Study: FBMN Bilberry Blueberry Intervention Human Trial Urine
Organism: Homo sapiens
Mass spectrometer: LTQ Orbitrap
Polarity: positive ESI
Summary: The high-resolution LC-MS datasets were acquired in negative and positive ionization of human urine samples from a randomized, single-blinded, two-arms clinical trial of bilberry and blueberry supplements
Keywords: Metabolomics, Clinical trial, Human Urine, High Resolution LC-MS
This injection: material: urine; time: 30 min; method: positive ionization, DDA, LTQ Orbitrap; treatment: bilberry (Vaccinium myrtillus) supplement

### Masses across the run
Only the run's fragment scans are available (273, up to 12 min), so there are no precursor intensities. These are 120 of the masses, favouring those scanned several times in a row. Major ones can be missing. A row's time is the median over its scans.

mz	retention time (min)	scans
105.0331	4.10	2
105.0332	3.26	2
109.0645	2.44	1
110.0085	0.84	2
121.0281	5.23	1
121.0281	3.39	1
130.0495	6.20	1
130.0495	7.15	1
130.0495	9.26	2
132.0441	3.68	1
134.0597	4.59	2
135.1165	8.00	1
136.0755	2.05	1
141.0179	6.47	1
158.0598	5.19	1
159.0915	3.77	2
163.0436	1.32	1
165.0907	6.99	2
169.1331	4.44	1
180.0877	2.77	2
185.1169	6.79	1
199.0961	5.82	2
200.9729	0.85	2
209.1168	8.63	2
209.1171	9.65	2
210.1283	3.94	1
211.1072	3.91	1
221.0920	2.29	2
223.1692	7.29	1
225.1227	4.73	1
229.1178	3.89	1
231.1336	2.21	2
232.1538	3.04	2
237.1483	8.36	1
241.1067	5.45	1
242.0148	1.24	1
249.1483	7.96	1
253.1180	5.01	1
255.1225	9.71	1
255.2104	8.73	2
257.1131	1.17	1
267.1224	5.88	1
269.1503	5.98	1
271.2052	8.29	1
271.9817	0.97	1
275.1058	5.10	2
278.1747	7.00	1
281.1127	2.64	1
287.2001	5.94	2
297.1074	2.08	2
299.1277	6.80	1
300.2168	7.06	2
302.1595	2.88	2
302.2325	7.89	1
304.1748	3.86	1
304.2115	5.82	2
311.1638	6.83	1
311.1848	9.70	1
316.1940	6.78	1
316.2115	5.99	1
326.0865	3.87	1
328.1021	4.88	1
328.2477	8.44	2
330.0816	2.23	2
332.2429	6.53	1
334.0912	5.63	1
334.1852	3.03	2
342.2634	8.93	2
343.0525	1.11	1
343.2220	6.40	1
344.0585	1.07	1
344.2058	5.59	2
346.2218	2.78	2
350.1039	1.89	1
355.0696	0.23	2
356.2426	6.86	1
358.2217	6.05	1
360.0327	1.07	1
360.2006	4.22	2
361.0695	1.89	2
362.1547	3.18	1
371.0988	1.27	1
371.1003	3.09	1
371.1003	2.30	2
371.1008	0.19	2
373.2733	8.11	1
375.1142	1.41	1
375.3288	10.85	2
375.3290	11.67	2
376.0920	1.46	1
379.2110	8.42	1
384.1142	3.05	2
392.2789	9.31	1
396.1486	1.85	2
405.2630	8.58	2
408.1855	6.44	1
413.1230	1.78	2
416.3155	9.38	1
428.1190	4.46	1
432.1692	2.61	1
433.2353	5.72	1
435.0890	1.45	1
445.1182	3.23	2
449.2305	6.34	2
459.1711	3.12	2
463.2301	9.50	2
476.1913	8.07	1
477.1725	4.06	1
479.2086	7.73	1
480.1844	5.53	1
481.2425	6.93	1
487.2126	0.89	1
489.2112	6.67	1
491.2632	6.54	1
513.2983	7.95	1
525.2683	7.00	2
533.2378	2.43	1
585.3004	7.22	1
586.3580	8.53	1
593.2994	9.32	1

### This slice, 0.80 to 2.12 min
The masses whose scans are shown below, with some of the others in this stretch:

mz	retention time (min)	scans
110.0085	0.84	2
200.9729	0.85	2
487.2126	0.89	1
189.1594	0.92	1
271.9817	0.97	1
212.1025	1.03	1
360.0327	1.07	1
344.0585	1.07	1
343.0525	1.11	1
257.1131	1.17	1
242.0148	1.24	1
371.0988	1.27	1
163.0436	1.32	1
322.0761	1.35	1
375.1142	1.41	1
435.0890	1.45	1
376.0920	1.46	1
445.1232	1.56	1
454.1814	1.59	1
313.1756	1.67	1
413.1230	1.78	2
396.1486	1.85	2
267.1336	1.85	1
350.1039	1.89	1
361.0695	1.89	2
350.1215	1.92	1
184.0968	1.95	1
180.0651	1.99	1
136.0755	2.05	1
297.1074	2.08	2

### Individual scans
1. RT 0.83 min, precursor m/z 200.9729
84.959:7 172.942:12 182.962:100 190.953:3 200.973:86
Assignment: Likely inorganic or metal-containing ion.

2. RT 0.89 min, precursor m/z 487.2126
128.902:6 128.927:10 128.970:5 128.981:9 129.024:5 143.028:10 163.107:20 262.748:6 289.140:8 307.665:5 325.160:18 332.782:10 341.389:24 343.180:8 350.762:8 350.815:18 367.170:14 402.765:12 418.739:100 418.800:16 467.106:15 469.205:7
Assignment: Best ion formula, uncertain: C18H35N2O13+. This scan alone may not settle the call. Much of the strong signal is not assigned to this ion.

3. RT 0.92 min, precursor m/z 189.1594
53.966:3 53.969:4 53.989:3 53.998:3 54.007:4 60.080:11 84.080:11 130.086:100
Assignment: Composition C9H21N2O2+; not identified further. Class: Carboxylic acids and derivatives.
Possible structures for C9H20N2O2 [M]+ (probability):
  42% Nepsilon,nepsilon,nepsilon-trimethyllysine, C[N+](C)(C)CCCCC(N)C(=O)[O-]
  58% other
Fragment ions:
  m/z 130.086 C6H12NO2+ (C3H9N lost)
  m/z 84.080 C5H10N+
  m/z 60.080 C3H10N+

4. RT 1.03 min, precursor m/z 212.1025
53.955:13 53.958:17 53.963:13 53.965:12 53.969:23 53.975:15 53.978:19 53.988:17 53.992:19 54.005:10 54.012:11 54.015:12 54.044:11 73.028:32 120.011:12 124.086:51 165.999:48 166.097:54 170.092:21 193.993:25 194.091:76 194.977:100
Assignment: Best ion formula, uncertain: C9H14N3O3+. Much of the strong signal is not assigned to this ion.

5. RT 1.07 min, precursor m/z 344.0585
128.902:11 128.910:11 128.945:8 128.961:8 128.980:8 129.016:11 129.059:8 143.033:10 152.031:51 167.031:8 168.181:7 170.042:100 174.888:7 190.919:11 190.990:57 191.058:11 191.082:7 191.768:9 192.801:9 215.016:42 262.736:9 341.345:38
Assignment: Best ion formula, uncertain: C11H15NNaO10+. Class: Carboxylic acids and derivatives.
Fragment ions:
  m/z 215.016 C6H8NaO7+
  m/z 191.058 C10H9NO3+•
  m/z 170.042 C5H9NNaO4+
  m/z 167.031 C6H8NaO4+
  m/z 152.031 C5H7NNaO3+
  m/z 129.016 C3H6NaO4+

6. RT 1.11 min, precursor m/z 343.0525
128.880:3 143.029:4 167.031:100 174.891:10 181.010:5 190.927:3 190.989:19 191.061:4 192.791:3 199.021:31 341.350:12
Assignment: Best ion formula, uncertain: C12H15N4O4S2+.
Fragment ions:
  m/z 199.021 C4H11N2O3S2+
  m/z 167.031 C4H11N2OS2+

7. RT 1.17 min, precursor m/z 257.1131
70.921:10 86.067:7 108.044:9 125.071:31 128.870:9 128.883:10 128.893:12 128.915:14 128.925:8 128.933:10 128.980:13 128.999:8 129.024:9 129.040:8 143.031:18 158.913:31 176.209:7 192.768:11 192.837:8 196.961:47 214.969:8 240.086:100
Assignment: Best ion formula, uncertain: C11H17N2O5+. Much of the strong signal is not assigned to this ion.

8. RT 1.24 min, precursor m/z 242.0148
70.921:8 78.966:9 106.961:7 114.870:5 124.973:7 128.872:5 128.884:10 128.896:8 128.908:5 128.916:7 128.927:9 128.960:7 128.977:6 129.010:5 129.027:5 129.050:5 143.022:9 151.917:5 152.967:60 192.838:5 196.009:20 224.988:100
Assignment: Precursor loses NH3 to 224.988, CH2O2 to 196.009. Candidate ion formulas, none certain: C6H12NO5S2+ 0.70. If right, neutral C6H11NO5S2, [M+H]+. Under C6H12NO5S2+: fragment formulas: 224.988 C6H9O5S2+, 196.009 C5H10NO3S2+, 152.967 C3H5O3S2+, 124.973 C2H5O2S2+, 106.961 C2H3OS2+, 78.966 CH3S2+.

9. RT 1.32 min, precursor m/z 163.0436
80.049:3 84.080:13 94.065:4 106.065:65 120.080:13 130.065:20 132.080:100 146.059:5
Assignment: Unassigned.

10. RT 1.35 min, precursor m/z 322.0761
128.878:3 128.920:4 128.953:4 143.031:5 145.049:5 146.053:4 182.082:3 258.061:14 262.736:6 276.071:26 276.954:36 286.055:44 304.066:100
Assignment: Best ion formula, uncertain: C11H16NO10+. This scan alone may not settle the call.
Fragment ions:
  m/z 304.066 C11H14NO9+ (H2O lost)
  m/z 286.055 C11H12NO8+ (2 H2O lost)
  m/z 276.071 C10H14NO8+ (CH2O2 lost)
  m/z 258.061 C10H12NO7+ (CH2O2 + H2O lost)
  m/z 145.049 C6H9O4+

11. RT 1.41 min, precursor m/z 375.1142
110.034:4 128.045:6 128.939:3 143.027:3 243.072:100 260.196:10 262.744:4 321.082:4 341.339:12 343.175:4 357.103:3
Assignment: Best ion formula, uncertain: C13H19N4O9+.
Possible structures for C13H18N4O9 [M+H]+ (probability):
  20% Nc1c(C(=O)NC(CC(=O)O)C(=O)O)ncn1C1OC(CO)C(O)C1O
  80% other
Fragment ions:
  m/z 243.072 C8H11N4O5+
  m/z 128.045 C4H6N3O2+

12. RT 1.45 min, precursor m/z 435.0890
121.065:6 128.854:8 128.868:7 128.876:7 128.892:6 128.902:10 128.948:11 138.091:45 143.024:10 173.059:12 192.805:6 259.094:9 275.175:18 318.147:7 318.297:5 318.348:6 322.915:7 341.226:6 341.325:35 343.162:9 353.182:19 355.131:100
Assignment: Precursor loses SO3 to 355.131.

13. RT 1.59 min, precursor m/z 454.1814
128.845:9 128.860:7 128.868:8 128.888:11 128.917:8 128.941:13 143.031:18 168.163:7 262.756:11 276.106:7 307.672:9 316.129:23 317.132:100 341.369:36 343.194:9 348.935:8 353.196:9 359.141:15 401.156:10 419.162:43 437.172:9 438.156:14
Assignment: Best ion formula, uncertain: C20H28N3O9+. This scan alone may not settle the call.

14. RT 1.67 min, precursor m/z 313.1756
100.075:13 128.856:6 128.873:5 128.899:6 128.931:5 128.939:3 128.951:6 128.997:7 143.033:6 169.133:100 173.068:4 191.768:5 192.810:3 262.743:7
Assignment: Best ion formula, uncertain: C15H25N2O5+.
Fragment ions:
  m/z 169.133 C9H17N2O+
  m/z 100.075 C5H10NO+

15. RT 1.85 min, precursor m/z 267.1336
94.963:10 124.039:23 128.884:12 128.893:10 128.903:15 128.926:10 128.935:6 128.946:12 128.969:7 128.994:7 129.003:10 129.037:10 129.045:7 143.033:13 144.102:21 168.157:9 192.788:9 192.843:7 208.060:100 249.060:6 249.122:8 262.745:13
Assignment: Ion C13H19N2O4+, likely [M+H]+ of C13H18N2O4; structure open.
Fragment ions:
  m/z 208.060 C10H10NO4+ (C3H9N lost)
  m/z 144.102 C7H14NO2+
  m/z 129.045 C8H5N2+
  m/z 128.994 C3HN2O4+
  m/z 124.039 C6H6NO2+

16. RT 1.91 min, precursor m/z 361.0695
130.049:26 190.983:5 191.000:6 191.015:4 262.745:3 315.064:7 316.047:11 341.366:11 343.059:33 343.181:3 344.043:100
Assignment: Best ion formula, uncertain: C16H14ClN4O4+.
Fragment ions:
  m/z 344.043 C16H11ClN3O4+ (NH3 lost)
  m/z 343.059 C16H12ClN4O3+ (H2O lost)
  m/z 316.047 C15H11ClN3O3+ (CH3NO lost)
  m/z 315.064 C15H12ClN4O2+ (CH2O2 lost)
  m/z 191.000 C9H4ClN2O+
  m/z 130.049 C5H8NO3+

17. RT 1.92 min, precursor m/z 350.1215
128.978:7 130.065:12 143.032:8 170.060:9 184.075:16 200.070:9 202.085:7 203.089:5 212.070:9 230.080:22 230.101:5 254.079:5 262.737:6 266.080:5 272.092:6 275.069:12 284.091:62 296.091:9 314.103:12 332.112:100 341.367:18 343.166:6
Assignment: Best ion formula, uncertain: C17H20NO7+. This scan alone may not settle the call.
Fragment ions:
  m/z 332.112 C17H18NO6+ (H2O lost)
  m/z 314.103 C17H16NO5+ (2 H2O lost)
  m/z 296.091 C17H14NO4+ (3 H2O lost)
  m/z 284.091 C16H14NO4+
  m/z 272.092 C15H14NO4+ (C2H6O3 lost)
  m/z 266.080 C16H12NO3+
  m/z 230.101 C10H16NO5+
  m/z 230.080 C13H12NO3+
  m/z 212.070 C13H10NO2+
  m/z 202.085 C12H12NO2+
  m/z 200.070 C12H10NO2+
  m/z 184.075 C12H10NO+
  m/z 170.060 C11H8NO+
  m/z 130.065 C9H8N+

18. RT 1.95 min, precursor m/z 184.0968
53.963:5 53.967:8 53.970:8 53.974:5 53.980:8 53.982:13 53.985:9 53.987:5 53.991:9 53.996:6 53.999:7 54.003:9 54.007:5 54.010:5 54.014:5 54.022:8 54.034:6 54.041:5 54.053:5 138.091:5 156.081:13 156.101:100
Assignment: Ion C9H14NO3+, likely [M+H]+ of C9H13NO3; structure open.
Fragment ions:
  m/z 156.101 C8H14NO2+ (CO lost)
  m/z 138.091 C8H12NO+ (CH2O2 lost)
  m/z 54.034 C3H4N+
  m/z 53.996 C2NO+

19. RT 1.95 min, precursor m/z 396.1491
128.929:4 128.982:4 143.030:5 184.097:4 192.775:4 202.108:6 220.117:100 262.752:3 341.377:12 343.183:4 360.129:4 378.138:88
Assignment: Best ion formula, uncertain: C15H26NO11+.
Fragment ions:
  m/z 378.138 C15H24NO10+ (H2O lost)
  m/z 220.117 C9H18NO5+
  m/z 202.108 C9H16NO4+

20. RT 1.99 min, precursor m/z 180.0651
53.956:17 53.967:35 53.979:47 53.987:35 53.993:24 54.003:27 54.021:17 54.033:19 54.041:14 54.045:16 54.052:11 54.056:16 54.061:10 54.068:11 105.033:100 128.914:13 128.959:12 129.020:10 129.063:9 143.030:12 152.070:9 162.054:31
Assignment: Composition C9H10NO3+; not identified further. This scan alone may not settle the call. Much of the strong signal is not assigned to this ion.

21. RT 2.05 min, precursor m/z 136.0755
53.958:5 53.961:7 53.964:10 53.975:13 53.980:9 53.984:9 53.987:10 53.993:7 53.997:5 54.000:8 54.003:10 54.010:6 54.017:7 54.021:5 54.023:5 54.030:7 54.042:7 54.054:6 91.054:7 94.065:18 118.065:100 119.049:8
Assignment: Composition C8H10NO+; not identified further.
Fragment ions:
  m/z 119.049 C8H7O+ (NH3 lost)
  m/z 118.065 C8H8N+ (H2O lost)
  m/z 94.065 C6H8N+ (C2H2O lost)
  m/z 91.054 C7H7+ (CH3NO lost)
  m/z 53.997 C2NO+ (C6H10 lost)

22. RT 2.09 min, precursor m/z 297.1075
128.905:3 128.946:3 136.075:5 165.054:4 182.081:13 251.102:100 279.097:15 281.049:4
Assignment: Ion C13H17N2O6+, likely [M+H]+ of C13H16N2O6; structure open.
Fragment ions:
  m/z 279.097 C13H15N2O5+ (H2O lost)
  m/z 251.102 C12H15N2O4+ (CH2O2 lost)
  m/z 182.081 C9H12NO3+
  m/z 136.075 C8H10NO+

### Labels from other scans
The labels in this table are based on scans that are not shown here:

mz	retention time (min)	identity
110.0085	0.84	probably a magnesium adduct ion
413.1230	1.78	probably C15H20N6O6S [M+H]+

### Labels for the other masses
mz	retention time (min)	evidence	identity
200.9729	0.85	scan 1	probably an inorganic or metal-containing ion
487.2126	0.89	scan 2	tentatively C18H35N2O13+ (the spectrum may be mixed)
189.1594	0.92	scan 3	C9H21N2O2+
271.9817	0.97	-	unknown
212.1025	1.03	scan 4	tentatively C9H14N3O3+ (the spectrum may be mixed)
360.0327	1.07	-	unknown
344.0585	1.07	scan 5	tentatively C11H15NNaO10+
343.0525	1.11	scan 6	tentatively C12H15N4O4S2+
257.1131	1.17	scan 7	tentatively C11H17N2O5+ (the spectrum may be mixed)
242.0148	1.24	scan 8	unknown
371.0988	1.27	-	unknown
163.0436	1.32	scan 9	unknown
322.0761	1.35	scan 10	tentatively C11H16NO10+
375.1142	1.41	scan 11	tentatively C13H19N4O9+
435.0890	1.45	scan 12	unknown
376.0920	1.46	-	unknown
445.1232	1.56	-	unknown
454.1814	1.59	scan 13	tentatively C20H28N3O9+
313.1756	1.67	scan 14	tentatively C15H25N2O5+
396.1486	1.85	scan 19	tentatively C15H26NO11+
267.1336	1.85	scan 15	probably C13H18N2O4 [M+H]+
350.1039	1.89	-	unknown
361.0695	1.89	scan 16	tentatively C16H14ClN4O4+
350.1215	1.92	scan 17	tentatively C17H20NO7+
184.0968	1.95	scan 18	probably C9H13NO3 [M+H]+
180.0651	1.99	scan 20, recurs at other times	probably C9H10NO3+ (the spectrum may be mixed) (perhaps background, or a peak's tail)
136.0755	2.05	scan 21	C8H10NO+
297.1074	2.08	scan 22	probably C13H16N2O6 [M+H]+